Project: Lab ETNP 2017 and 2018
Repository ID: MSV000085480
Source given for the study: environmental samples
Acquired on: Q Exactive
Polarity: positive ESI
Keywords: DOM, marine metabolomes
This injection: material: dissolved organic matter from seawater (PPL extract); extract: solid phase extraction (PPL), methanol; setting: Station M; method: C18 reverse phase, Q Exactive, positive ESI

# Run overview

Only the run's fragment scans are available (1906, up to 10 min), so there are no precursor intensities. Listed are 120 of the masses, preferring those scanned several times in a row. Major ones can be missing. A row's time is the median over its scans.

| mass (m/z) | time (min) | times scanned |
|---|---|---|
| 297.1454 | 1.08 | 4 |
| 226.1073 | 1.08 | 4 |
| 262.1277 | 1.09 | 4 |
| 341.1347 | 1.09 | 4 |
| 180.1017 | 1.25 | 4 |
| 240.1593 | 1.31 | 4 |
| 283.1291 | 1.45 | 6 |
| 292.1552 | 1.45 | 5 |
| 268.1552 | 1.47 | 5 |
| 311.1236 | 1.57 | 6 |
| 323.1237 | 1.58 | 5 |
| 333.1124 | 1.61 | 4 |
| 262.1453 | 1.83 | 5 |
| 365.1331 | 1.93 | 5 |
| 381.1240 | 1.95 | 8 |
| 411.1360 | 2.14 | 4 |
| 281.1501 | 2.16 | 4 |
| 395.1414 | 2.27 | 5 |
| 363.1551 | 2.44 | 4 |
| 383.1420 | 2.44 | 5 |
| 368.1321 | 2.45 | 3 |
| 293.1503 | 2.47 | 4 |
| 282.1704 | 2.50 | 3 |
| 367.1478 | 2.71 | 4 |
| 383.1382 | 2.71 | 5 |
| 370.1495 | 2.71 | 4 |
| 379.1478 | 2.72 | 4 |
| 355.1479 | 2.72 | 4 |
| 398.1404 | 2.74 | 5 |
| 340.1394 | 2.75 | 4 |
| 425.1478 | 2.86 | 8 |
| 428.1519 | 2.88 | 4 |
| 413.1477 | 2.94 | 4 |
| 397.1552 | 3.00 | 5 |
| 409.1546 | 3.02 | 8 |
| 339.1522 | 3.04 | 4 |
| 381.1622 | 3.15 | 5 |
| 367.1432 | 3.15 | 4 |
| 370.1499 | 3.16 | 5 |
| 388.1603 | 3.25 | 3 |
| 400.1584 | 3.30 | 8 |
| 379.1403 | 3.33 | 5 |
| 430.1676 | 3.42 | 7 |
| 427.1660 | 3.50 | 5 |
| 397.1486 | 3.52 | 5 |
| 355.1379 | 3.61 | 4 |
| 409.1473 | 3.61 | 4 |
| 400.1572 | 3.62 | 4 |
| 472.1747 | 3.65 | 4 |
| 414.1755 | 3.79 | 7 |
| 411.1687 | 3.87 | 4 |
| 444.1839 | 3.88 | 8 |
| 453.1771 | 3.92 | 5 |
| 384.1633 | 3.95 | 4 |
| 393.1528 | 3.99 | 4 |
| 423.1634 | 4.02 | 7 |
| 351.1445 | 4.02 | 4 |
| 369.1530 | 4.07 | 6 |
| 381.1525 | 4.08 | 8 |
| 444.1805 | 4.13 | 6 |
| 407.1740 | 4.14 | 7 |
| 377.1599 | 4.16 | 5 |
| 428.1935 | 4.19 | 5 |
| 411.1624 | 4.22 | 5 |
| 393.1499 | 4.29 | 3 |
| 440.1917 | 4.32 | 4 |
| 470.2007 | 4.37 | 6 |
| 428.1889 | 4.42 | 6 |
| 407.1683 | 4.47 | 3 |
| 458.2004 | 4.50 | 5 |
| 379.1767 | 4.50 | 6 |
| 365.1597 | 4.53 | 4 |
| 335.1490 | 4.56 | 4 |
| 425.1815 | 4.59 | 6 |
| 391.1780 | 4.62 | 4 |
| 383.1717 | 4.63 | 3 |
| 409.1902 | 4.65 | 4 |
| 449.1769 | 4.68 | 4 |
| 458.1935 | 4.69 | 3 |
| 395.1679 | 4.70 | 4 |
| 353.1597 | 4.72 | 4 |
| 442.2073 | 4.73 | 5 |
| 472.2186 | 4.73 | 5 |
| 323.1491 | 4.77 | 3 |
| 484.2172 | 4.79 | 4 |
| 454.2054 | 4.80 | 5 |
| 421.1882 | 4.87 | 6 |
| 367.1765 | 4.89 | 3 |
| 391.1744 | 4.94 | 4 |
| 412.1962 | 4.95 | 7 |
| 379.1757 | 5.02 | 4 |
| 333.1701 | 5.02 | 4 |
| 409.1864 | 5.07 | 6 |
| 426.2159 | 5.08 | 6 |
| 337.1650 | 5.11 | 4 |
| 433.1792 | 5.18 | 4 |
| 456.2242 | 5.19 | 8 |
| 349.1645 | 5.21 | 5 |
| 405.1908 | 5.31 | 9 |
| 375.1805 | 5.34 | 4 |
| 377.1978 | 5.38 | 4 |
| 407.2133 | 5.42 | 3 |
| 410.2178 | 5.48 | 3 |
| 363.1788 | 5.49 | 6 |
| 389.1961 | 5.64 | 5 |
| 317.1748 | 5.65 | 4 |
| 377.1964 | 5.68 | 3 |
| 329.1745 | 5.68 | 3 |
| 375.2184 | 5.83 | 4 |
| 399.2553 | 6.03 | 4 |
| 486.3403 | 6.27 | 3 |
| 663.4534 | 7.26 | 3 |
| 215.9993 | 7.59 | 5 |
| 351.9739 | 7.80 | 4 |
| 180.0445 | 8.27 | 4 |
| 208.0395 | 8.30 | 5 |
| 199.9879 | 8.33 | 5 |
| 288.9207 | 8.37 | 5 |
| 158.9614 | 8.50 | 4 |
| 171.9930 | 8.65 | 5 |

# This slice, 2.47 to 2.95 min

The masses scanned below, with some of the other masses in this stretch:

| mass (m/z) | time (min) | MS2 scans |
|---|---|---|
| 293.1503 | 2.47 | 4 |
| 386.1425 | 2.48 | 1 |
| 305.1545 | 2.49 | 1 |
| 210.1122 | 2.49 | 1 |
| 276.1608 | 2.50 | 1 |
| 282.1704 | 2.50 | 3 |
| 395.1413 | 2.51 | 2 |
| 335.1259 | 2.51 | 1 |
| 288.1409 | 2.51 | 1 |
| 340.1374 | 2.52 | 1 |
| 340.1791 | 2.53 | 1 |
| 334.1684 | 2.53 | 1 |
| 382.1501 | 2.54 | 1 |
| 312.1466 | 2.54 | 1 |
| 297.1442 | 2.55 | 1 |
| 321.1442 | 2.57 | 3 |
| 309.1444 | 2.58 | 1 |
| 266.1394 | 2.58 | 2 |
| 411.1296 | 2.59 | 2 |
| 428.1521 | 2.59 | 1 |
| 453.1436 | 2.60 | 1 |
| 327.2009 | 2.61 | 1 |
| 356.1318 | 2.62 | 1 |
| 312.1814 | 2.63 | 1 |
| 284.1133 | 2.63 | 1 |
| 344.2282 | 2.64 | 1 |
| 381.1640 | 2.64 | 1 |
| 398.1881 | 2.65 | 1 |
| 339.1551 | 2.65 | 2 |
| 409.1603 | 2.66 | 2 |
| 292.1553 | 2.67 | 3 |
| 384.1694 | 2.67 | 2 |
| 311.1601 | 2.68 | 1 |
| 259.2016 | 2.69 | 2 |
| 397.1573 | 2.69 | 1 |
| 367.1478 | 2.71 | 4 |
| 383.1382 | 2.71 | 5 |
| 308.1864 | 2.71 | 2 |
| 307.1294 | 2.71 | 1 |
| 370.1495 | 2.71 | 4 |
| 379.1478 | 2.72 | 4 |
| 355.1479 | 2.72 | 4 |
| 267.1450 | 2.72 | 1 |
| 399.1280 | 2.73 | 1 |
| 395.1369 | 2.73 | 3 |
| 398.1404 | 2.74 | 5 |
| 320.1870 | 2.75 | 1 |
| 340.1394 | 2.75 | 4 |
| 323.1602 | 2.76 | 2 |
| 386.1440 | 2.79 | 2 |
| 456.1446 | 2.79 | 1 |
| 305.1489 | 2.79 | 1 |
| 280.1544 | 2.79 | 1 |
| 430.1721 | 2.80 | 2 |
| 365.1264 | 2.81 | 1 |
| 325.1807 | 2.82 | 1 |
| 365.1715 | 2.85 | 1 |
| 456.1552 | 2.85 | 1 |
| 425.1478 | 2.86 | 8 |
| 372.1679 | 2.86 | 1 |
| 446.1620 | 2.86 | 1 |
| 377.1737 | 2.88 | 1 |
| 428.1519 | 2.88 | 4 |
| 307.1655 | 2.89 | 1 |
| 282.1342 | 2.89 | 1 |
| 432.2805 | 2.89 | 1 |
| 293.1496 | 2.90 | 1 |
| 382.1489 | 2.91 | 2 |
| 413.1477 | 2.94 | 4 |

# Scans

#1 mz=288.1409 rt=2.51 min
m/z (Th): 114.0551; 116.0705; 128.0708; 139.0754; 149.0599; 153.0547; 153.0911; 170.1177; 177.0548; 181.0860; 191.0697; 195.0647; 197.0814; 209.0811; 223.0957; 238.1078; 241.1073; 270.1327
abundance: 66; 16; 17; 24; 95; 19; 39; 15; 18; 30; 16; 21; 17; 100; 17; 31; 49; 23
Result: By mass alone: 116.0705 C5H10NO2+. Formula: undetermined. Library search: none.

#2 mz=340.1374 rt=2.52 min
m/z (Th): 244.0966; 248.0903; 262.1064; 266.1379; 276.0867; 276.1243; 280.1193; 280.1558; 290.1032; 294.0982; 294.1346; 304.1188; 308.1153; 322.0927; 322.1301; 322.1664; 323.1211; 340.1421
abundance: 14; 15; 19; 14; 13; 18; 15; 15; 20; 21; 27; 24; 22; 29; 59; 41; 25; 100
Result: C16H22NO7+; most likely C16H21NO7 as [M+H]+. No structure assigned. Confidence 0.88.
Assigned peaks: 340.1421: C16H22NO7+ (precursor); 322.1301: C16H20NO6+; 304.1188: C16H18NO5+; 294.1346: C15H20NO5+; 294.0982: C14H16NO6+; 290.1032: C15H16NO5+; 280.1193: C14H18NO5+; 276.1243: C15H18NO4+; 276.0867: C14H14NO5+; 266.1379: C14H20NO4+; 262.1064: C14H16NO4+; 244.0966: C14H14NO3+

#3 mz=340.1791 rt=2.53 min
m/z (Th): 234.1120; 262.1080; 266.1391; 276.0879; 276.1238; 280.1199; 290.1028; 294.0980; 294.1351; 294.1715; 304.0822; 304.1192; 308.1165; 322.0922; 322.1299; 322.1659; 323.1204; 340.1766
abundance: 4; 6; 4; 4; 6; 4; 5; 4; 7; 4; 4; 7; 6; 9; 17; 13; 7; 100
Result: Formula: undetermined. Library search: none.

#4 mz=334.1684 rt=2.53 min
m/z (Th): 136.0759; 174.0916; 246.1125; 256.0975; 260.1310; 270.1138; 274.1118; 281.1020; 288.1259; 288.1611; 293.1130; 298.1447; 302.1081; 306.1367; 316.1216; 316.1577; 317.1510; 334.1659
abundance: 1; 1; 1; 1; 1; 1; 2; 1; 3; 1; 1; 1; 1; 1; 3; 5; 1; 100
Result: Neutral losses: H2O to 316.1577, C2H4 to 306.1367, C2H6O to 288.1259. By mass alone: 136.0759 C8H10NO+. Often a marker: 136.0759 (tyrosine immonium); isomers are possible. Formula: undetermined. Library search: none.

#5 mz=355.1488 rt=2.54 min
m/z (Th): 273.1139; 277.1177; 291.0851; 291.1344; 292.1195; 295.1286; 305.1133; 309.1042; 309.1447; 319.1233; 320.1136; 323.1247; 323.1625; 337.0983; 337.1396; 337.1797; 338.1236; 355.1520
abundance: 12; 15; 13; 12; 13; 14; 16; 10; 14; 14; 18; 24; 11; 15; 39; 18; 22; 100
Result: The ion is C16H23N2O7+. Confidence 0.91.
Assigned peaks: 355.1520: C16H23N2O7+ (precursor); 338.1236: C16H20NO7+; 337.1396: C16H21N2O6+; 323.1247: C15H19N2O6+; 320.1136: C16H18NO6+; 309.1447: C15H21N2O5+; 305.1133: C15H17N2O5+; 295.1286: C14H19N2O5+; 292.1195: C15H18NO5+; 291.1344: C15H19N2O4+; 291.0851: C15H15O6+; 277.1177: C14H17N2O4+

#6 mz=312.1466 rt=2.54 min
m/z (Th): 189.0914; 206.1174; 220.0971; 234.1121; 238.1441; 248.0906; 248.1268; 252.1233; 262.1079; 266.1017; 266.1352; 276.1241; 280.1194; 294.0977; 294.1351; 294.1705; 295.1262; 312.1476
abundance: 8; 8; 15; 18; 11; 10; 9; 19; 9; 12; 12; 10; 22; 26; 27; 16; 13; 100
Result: Neutral losses: H2O to 294.1351, CH4O to 280.1194. Formula: undetermined. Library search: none.

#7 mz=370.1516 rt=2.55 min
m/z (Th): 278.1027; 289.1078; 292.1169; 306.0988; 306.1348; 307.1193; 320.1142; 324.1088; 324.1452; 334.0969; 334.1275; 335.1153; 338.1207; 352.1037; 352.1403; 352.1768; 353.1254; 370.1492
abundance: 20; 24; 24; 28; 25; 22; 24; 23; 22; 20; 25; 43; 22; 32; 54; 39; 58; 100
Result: The ion is C17H24NO8+. Confidence 0.99.
Assigned peaks: 370.1492: C17H24NO8+ (precursor); 352.1403: C17H22NO7+; 334.1275: C17H20NO6+; 324.1452: C16H22NO6+; 324.1088: C15H18NO7+; 320.1142: C16H18NO6+; 307.1193: C16H19O6+; 306.1348: C16H20NO5+; 306.0988: C15H16NO6+; 292.1169: C15H18NO5+; 289.1078: C16H17O5+; 278.1027: C14H16NO5+

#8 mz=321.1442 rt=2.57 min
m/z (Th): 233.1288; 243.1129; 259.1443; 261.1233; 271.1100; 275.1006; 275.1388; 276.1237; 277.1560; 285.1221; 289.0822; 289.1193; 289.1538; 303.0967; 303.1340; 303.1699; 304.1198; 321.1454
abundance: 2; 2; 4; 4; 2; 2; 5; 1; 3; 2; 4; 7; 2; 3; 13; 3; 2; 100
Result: The ion is C16H21N2O5+. Confidence 1.00.
Assigned peaks: 321.1454: C16H21N2O5+ (precursor); 303.1340: C16H19N2O4+; 289.1193: C15H17N2O4+; 277.1560: C15H21N2O3+; 276.1237: C15H18NO4+; 275.1388: C15H19N2O3+; 261.1233: C14H17N2O3+; 259.1443: C15H19N2O2+; 243.1129: C14H15N2O2+; 233.1288: C13H17N2O2+

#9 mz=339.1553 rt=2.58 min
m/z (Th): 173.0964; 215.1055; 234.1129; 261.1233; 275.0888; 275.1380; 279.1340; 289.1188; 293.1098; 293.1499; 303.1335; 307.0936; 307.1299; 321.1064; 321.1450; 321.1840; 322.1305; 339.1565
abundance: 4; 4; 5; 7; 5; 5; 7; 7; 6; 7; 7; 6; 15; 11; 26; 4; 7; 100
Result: The ion is C16H23N2O6+. Confidence 0.94.
Assigned peaks: 339.1565: C16H23N2O6+ (precursor); 321.1450: C16H21N2O5+; 307.1299: C15H19N2O5+; 303.1335: C16H19N2O4+; 293.1499: C15H21N2O4+; 289.1188: C15H17N2O4+; 279.1340: C14H19N2O4+; 275.1380: C15H19N2O3+; 261.1233: C14H17N2O3+; 234.1129: C13H16NO3+; 173.0964: C12H13O+
Possible structures for C16H22N2O6 [M+H]+ (probability): 13% Pyriferine b, C=C1CCC(OC)C(=O)C1=C(O)C1(C)NC(=O)CCC(N)C(=O)O1; 87% something else

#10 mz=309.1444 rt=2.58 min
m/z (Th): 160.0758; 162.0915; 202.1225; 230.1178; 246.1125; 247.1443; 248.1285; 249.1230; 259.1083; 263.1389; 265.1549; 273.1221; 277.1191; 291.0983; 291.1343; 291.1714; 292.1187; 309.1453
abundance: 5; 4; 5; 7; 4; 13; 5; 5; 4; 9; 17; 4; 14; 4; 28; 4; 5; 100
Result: The ion is C15H21N2O5+. Confidence 1.00.
Assigned peaks: 309.1453: C15H21N2O5+ (precursor); 292.1187: C15H18NO5+; 291.1343: C15H19N2O4+; 277.1191: C14H17N2O4+; 265.1549: C14H21N2O3+; 263.1389: C14H19N2O3+; 259.1083: C14H15N2O3+; 249.1230: C13H17N2O3+; 248.1285: C14H18NO3+; 247.1443: C14H19N2O2+; 246.1125: C14H16NO3+; 230.1178: C14H16NO2+; 202.1225: C13H16NO+; 162.0915: C10H12NO+; 160.0758: C10H10NO+

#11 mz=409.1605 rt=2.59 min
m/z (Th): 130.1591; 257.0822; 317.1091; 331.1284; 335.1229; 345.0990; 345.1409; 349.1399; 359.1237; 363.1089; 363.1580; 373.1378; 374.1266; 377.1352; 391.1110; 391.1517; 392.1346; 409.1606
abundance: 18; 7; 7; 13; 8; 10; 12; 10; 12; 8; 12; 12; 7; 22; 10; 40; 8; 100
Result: Formula only (level 4): C19H24N2O8, [M+H]+.
Assigned peaks: 409.1606: C19H25N2O8+ (precursor); 392.1346: C19H22NO8+; 391.1517: C19H23N2O7+; 377.1352: C18H21N2O7+; 373.1378: C19H21N2O6+; 363.1089: C18H19O8+; 359.1237: C18H19N2O6+; 349.1399: C17H21N2O6+; 345.1409: C15H23NO8+•; 335.1229: C16H19N2O6+; 331.1284: C17H19N2O5+; 317.1091: C13H19NO8+•; 257.0822: C15H13O4+

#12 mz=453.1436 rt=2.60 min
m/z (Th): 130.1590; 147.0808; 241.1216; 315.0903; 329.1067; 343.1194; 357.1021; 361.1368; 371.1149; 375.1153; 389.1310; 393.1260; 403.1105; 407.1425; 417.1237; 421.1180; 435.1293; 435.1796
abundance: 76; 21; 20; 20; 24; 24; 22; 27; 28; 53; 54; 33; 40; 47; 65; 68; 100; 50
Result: Neutral losses: CH4O to 421.1180, 2 H2O to 417.1237. By mass alone: 130.1590 C8H20N+. Formula: undetermined. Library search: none.

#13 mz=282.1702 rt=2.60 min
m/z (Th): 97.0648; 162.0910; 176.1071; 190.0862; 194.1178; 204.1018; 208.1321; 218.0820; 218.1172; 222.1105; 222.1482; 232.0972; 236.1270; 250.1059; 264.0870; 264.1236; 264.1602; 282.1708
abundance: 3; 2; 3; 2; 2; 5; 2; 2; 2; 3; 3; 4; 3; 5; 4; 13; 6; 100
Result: C15H24NO4+; most likely C15H23NO4 as [M+H]+. No structure assigned.

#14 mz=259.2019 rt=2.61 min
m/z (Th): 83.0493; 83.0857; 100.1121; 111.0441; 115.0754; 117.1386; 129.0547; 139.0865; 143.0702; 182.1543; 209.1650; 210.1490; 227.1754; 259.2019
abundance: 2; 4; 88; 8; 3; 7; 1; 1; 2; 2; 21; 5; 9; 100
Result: C13H27N2O3+; most likely C13H26N2O3 as [M+H]+. No structure assigned. Confidence 0.99. Class: Fatty Acyls.
Assigned peaks: 259.2019: C13H27N2O3+ (precursor); 227.1754: C12H23N2O2+; 210.1490: C12H20NO2+; 209.1650: C12H21N2O+; 117.1386: C6H17N2+; 111.0441: C6H7O2+; 100.1121: C6H14N+; 83.0857: C6H11+
Possible structures for C13H26N2O3 [M+H]+ (probability): 45% methyl 6-(6-aminohexylamino)-6-oxohexanoate, COC(=O)CCCCC(=O)NCCCCCCN; 18% 7-(6-aminohexylamino)-7-oxoheptanoic acid, NCCCCCCNC(=O)CCCCCC(=O)O; 37% something else

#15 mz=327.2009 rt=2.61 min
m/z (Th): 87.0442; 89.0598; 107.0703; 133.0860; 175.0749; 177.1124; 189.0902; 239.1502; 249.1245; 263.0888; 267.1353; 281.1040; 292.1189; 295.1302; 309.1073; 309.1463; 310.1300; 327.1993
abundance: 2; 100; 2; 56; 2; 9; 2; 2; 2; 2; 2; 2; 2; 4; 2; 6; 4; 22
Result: Tentatively heptaethylene glycol, OCCOCCOCCOCCOCCOCCOCCO or a related isomer (C14H30O8, [M+H]+). Confidence 0.69.
Assigned peaks: 327.1993: C14H31O8+ (precursor); 177.1124: C8H17O4+; 133.0860: C6H13O3+; 89.0598: C4H9O2+
Possible structures for C14H30O8 [M+H]+ (probability): 14% heptaethylene glycol, OCCOCCOCCOCCOCCOCCOCCO; 86% something else

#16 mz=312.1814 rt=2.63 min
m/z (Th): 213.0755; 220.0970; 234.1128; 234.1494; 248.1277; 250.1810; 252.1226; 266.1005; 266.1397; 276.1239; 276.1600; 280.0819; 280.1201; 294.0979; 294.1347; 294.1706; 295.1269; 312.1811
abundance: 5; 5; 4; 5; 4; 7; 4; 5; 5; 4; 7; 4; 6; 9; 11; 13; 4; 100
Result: Ion formula probably C16H26NO5+. Confidence 0.86.
Assigned peaks: 312.1811: C16H26NO5+ (precursor); 294.1706: C16H24NO4+; 276.1600: C16H22NO3+; 266.1397: C14H20NO4+; 252.1226: C13H18NO4+; 250.1810: C15H24NO2+; 248.1277: C14H18NO3+; 234.1494: C14H20NO2+; 234.1128: C13H16NO3+; 213.0755: C10H13O5+

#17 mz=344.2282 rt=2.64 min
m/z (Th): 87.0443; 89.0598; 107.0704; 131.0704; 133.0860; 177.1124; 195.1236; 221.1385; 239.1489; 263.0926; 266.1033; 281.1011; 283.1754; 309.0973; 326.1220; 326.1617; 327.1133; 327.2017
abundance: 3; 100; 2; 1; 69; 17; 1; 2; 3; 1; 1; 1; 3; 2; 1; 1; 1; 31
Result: Appears at about the same time as scan 15, and together they fit one molecule, C14H30O8, as [M+H]+ there and [M+NH4]+ here. [M+NH4]+ of C14H30O8: heptaethylene glycol, OCCOCCOCCOCCOCCOCCOCCO. Confidence 0.96. Class: Organooxygen compounds.
Assigned peaks: 327.2017: C14H31O8+; 177.1124: C8H17O4+; 133.0860: C6H13O3+; 89.0598: C4H9O2+
Possible structures for C14H30O8 [M+NH4]+ (probability): 96% heptaethylene glycol, OCCOCCOCCOCCOCCOCCOCCO; 4% something else

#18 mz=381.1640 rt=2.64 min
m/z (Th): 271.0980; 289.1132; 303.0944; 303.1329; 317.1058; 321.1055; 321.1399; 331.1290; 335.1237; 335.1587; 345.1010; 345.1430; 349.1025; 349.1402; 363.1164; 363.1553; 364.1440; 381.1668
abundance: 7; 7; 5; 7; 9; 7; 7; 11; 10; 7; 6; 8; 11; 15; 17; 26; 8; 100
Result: Neutral losses: 2 H2O to 345.1430, CH2O2 to 335.1587. Formula: undetermined. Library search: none.

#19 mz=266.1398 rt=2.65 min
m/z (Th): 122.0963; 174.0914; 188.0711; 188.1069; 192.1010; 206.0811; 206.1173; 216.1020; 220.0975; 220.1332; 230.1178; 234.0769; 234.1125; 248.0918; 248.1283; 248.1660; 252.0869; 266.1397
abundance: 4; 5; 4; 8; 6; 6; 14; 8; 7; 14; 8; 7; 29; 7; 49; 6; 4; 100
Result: The ion is C14H20NO4+. Confidence 1.00.
Assigned peaks: 266.1397: C14H20NO4+ (precursor); 248.1283: C14H18NO3+; 234.1125: C13H16NO3+; 230.1178: C14H16NO2+; 220.1332: C13H18NO2+; 220.0975: C12H14NO3+; 216.1020: C13H14NO2+; 206.1173: C12H16NO2+; 206.0811: C11H12NO3+; 188.1069: C12H14NO+; 188.0711: C11H10NO2+; 174.0914: C11H12NO+; 122.0963: C8H12N+

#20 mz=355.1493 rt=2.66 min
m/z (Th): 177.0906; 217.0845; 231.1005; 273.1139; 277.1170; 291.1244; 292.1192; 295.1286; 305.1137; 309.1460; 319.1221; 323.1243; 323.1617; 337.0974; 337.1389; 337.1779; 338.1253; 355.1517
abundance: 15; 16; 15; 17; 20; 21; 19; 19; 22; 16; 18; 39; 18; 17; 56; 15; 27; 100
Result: The ion is C16H23N2O7+. Confidence 0.91.
Assigned peaks: 355.1517: C16H23N2O7+ (precursor); 338.1253: C16H20NO7+; 337.1389: C16H21N2O6+; 323.1243: C15H19N2O6+; 309.1460: C15H21N2O5+; 305.1137: C15H17N2O5+; 295.1286: C14H19N2O5+; 292.1192: C15H18NO5+; 177.0906: C11H13O2+

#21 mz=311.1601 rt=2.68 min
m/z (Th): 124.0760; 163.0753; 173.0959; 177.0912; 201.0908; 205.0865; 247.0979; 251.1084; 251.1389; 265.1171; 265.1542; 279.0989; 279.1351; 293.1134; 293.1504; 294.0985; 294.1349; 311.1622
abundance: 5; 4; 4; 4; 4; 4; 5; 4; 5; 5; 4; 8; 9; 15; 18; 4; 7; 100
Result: Ion formula probably C15H23N2O5+. Confidence 0.89.
Assigned peaks: 311.1622: C15H23N2O5+ (precursor); 294.1349: C15H20NO5+; 293.1504: C15H21N2O4+; 279.1351: C14H19N2O4+; 265.1542: C14H21N2O3+; 265.1171: C13H17N2O4+; 251.1389: C13H19N2O3+; 247.0979: C14H15O4+; 205.0865: C12H13O3+; 201.0908: C13H13O2+; 177.0912: C11H13O2+; 173.0959: C12H13O+; 163.0753: C10H11O2+; 124.0760: C7H10NO+

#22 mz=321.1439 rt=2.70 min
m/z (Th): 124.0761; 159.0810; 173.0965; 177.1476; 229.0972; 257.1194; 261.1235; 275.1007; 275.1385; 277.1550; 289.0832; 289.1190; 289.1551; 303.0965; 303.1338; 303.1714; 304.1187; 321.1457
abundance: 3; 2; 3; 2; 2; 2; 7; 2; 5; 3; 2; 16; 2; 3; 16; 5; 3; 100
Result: The ion is C16H21N2O5+. Confidence 1.00.
Assigned peaks: 321.1457: C16H21N2O5+ (precursor); 304.1187: C16H18NO5+; 303.1338: C16H19N2O4+; 289.1190: C15H17N2O4+; 277.1550: C15H21N2O3+; 275.1385: C15H19N2O3+; 261.1235: C14H17N2O3+; 229.0972: C13H13N2O2+; 173.0965: C12H13O+; 159.0810: C11H11O+; 124.0761: C7H10NO+

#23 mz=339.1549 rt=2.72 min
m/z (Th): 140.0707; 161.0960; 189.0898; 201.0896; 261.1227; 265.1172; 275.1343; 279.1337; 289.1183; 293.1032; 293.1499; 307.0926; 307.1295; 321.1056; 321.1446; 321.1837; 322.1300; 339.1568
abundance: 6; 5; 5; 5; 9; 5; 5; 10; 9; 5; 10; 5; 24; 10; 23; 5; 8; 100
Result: The ion is C16H23N2O6+. Confidence 0.94.
Assigned peaks: 339.1568: C16H23N2O6+ (precursor); 322.1300: C16H20NO6+; 321.1446: C16H21N2O5+; 307.1295: C15H19N2O5+; 293.1499: C15H21N2O4+; 293.1032: C15H17O6+; 289.1183: C15H17N2O4+; 279.1337: C14H19N2O4+; 265.1172: C13H17N2O4+; 261.1227: C14H17N2O3+; 161.0960: C11H13O+; 140.0707: C7H10NO2+
Possible structures for C16H22N2O6 [M+H]+ (probability): 13% Pyriferine b, C=C1CCC(OC)C(=O)C1=C(O)C1(C)NC(=O)CCC(N)C(=O)O1; 87% something else

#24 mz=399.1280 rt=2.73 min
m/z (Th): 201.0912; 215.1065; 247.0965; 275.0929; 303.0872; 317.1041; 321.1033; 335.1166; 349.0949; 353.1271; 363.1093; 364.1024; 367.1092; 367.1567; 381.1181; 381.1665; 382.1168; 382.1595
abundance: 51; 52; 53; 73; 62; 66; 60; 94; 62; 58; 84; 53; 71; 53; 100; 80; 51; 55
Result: Ion formula probably C18H23O10+. Confidence 0.81.
Assigned peaks: 381.1181: C18H21O9+; 363.1093: C18H19O8+; 303.0872: C16H15O6+; 275.0929: C15H15O5+; 247.0965: C14H15O4+; 215.1065: C14H15O2+; 201.0912: C13H13O2+

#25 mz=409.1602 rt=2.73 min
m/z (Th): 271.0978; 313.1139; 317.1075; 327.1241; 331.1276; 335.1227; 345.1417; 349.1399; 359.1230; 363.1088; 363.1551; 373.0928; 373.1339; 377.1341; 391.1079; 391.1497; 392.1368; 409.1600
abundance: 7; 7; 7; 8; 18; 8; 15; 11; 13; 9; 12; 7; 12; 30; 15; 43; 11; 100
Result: Ion formula probably C19H25N2O8+. This ion alone may not settle the call. Confidence 0.52.
Assigned peaks: 409.1600: C19H25N2O8+ (precursor); 391.1497: C19H23N2O7+; 377.1341: C18H21N2O7+; 363.1551: C18H23N2O6+; 363.1088: C18H19O8+; 359.1230: C18H19N2O6+; 349.1399: C17H21N2O6+; 345.1417: C15H23NO8+•; 335.1227: C16H19N2O6+; 331.1276: C17H19N2O5+; 271.0978: C16H15O4+

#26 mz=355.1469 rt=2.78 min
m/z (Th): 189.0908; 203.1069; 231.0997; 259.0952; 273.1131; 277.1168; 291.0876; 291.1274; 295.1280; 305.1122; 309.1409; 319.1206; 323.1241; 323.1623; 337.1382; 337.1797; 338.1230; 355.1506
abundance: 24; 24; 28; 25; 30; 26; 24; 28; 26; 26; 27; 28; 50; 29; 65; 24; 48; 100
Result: Likely calcium adduct ion: CaC13H31O6S+. This scan alone may not settle the call. Confidence 0.68.

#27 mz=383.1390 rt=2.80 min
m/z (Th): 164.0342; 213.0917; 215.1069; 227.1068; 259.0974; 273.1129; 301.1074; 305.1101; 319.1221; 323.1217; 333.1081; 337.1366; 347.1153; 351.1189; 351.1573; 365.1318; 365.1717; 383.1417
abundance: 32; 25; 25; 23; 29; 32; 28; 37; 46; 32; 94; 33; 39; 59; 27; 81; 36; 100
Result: Likely calcium adduct ion: CaC12H29N3O6S+. Confidence 0.73.

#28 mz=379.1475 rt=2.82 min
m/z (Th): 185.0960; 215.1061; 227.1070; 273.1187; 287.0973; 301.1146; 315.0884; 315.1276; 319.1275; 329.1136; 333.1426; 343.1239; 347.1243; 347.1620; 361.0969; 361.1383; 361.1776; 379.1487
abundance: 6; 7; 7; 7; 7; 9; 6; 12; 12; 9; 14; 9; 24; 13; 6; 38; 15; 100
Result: Neutral losses: H2O to 361.1383, CH2O2 to 333.1426, C2H4O2 to 319.1275. Formula: undetermined. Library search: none.

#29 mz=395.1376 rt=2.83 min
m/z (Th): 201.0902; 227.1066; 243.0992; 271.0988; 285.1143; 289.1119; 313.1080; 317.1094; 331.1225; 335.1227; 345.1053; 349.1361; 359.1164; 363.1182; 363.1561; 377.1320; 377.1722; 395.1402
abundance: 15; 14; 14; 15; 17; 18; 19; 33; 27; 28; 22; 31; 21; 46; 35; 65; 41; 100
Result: Likely calcium adduct ion: CaC13H29N3O6S+. Confidence 0.57.

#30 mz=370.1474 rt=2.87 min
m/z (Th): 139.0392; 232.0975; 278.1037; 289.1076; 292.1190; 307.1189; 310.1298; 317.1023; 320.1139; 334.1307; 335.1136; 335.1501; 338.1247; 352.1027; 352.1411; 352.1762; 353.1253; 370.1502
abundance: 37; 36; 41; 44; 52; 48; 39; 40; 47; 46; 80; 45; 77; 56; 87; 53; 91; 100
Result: The ion is C17H24NO8+. Confidence 0.99.
Assigned peaks: 370.1502: C17H24NO8+ (precursor); 338.1247: C16H20NO7+; 335.1136: C17H19O7+; 320.1139: C16H18NO6+; 317.1023: C17H17O6+; 310.1298: C15H20NO6+; 307.1189: C16H19O6+; 292.1190: C15H18NO5+; 289.1076: C16H17O5+; 278.1037: C14H16NO5+; 232.0975: C13H14NO3+; 139.0392: C7H7O3+

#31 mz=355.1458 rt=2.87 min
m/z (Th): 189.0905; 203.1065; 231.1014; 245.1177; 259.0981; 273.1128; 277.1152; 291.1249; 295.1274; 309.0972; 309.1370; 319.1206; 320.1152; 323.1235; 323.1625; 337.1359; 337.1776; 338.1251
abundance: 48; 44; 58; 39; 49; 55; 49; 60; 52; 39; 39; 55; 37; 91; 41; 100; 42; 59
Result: Likely calcium adduct ion: CaC13H31O6S+. Confidence 0.70.

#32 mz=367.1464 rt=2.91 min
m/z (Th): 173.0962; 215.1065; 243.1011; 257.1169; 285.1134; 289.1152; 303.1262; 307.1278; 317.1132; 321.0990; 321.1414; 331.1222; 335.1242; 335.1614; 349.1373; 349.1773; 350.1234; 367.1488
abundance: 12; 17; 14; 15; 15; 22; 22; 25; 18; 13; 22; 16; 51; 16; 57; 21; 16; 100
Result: Ion formula probably C21H20FN2O3+. This scan alone may not settle the call. Confidence 0.55.
Assigned peaks: 367.1488: C21H20FN2O3+ (precursor); 321.1414: C20H18FN2O+; 257.1169: C16H17O3+; 243.1011: C15H15O3+; 215.1065: C14H15O2+; 173.0962: C12H13O+

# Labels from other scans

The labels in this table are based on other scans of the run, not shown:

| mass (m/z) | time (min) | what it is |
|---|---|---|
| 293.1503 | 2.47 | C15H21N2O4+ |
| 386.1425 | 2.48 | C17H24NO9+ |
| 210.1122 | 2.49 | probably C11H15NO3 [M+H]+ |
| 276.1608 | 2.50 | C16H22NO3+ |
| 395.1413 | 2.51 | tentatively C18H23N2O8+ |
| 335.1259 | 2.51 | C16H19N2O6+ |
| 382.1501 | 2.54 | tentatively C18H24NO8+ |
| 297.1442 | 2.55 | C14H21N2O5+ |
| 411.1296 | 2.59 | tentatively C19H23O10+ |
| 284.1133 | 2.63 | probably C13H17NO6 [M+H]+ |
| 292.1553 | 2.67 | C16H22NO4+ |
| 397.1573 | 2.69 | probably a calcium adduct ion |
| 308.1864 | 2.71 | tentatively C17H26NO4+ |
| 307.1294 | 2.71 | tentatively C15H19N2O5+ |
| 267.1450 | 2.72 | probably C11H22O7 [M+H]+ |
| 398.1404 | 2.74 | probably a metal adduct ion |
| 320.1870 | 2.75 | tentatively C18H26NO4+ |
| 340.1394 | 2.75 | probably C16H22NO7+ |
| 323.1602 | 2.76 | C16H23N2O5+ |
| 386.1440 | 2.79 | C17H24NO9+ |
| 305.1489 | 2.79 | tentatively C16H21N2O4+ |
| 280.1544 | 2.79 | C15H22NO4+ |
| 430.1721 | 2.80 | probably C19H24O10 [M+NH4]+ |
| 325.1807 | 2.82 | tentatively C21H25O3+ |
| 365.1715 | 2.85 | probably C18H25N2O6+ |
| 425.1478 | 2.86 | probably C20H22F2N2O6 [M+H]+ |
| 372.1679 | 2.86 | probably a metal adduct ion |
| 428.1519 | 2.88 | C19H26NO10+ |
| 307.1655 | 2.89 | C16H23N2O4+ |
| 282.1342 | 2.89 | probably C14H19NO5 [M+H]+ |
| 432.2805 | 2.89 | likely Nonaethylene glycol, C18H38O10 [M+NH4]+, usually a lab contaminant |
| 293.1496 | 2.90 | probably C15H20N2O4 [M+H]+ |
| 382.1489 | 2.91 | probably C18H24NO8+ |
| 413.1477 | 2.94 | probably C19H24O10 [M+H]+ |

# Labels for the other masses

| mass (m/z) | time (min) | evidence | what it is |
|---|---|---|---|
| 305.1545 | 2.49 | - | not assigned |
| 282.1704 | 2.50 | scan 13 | probably C15H23NO4 [M+H]+ |
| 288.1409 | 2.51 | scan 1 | not assigned |
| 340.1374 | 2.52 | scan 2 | probably C16H21NO7 [M+H]+ |
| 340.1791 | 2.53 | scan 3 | not assigned |
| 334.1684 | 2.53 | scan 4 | not assigned |
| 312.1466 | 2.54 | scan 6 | not assigned |
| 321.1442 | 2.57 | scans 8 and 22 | C16H21N2O5+ |
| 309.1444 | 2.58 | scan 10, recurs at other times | C15H21N2O5+ (perhaps background, or a peak's tail) |
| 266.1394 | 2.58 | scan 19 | C14H20NO4+ |
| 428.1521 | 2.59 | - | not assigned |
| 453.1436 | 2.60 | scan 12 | not assigned |
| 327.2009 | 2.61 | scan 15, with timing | probably [M+H]+ of the molecule that gives 344.2282 (heptaethylene glycol), usually a lab contaminant |
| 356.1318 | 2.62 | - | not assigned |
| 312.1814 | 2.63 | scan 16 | tentatively C16H26NO5+ |
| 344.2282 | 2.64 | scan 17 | heptaethylene glycol, C14H30O8 [M+NH4]+, usually a lab contaminant |
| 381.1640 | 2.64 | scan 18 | not assigned |
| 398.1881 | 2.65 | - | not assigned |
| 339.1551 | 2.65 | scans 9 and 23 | C16H23N2O6+ |
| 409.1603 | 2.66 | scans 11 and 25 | probably C19H24N2O8 [M+H]+ |
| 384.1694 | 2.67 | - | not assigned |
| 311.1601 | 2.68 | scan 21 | tentatively C15H23N2O5+ |
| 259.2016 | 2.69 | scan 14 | probably C13H26N2O3 [M+H]+ |
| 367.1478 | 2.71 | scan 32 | tentatively C21H20FN2O3+ |
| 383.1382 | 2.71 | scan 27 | probably a calcium adduct ion |
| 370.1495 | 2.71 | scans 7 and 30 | C17H24NO8+ |
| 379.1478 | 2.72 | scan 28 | not assigned |
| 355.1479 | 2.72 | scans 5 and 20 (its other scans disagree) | C16H23N2O7+ |
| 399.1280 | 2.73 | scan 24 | tentatively C18H23O10+ |
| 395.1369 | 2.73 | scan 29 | probably a calcium adduct ion |
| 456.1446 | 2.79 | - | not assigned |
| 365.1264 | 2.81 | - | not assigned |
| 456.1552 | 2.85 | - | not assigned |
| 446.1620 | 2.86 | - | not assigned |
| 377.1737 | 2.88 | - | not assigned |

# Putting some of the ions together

- At 2.64 min, 2 masses probably come from one molecule, heptaethylene glycol (C14H30O8), usually a lab contaminant: 344.2282 [M+NH4]+ and 327.2009 [M+H]+.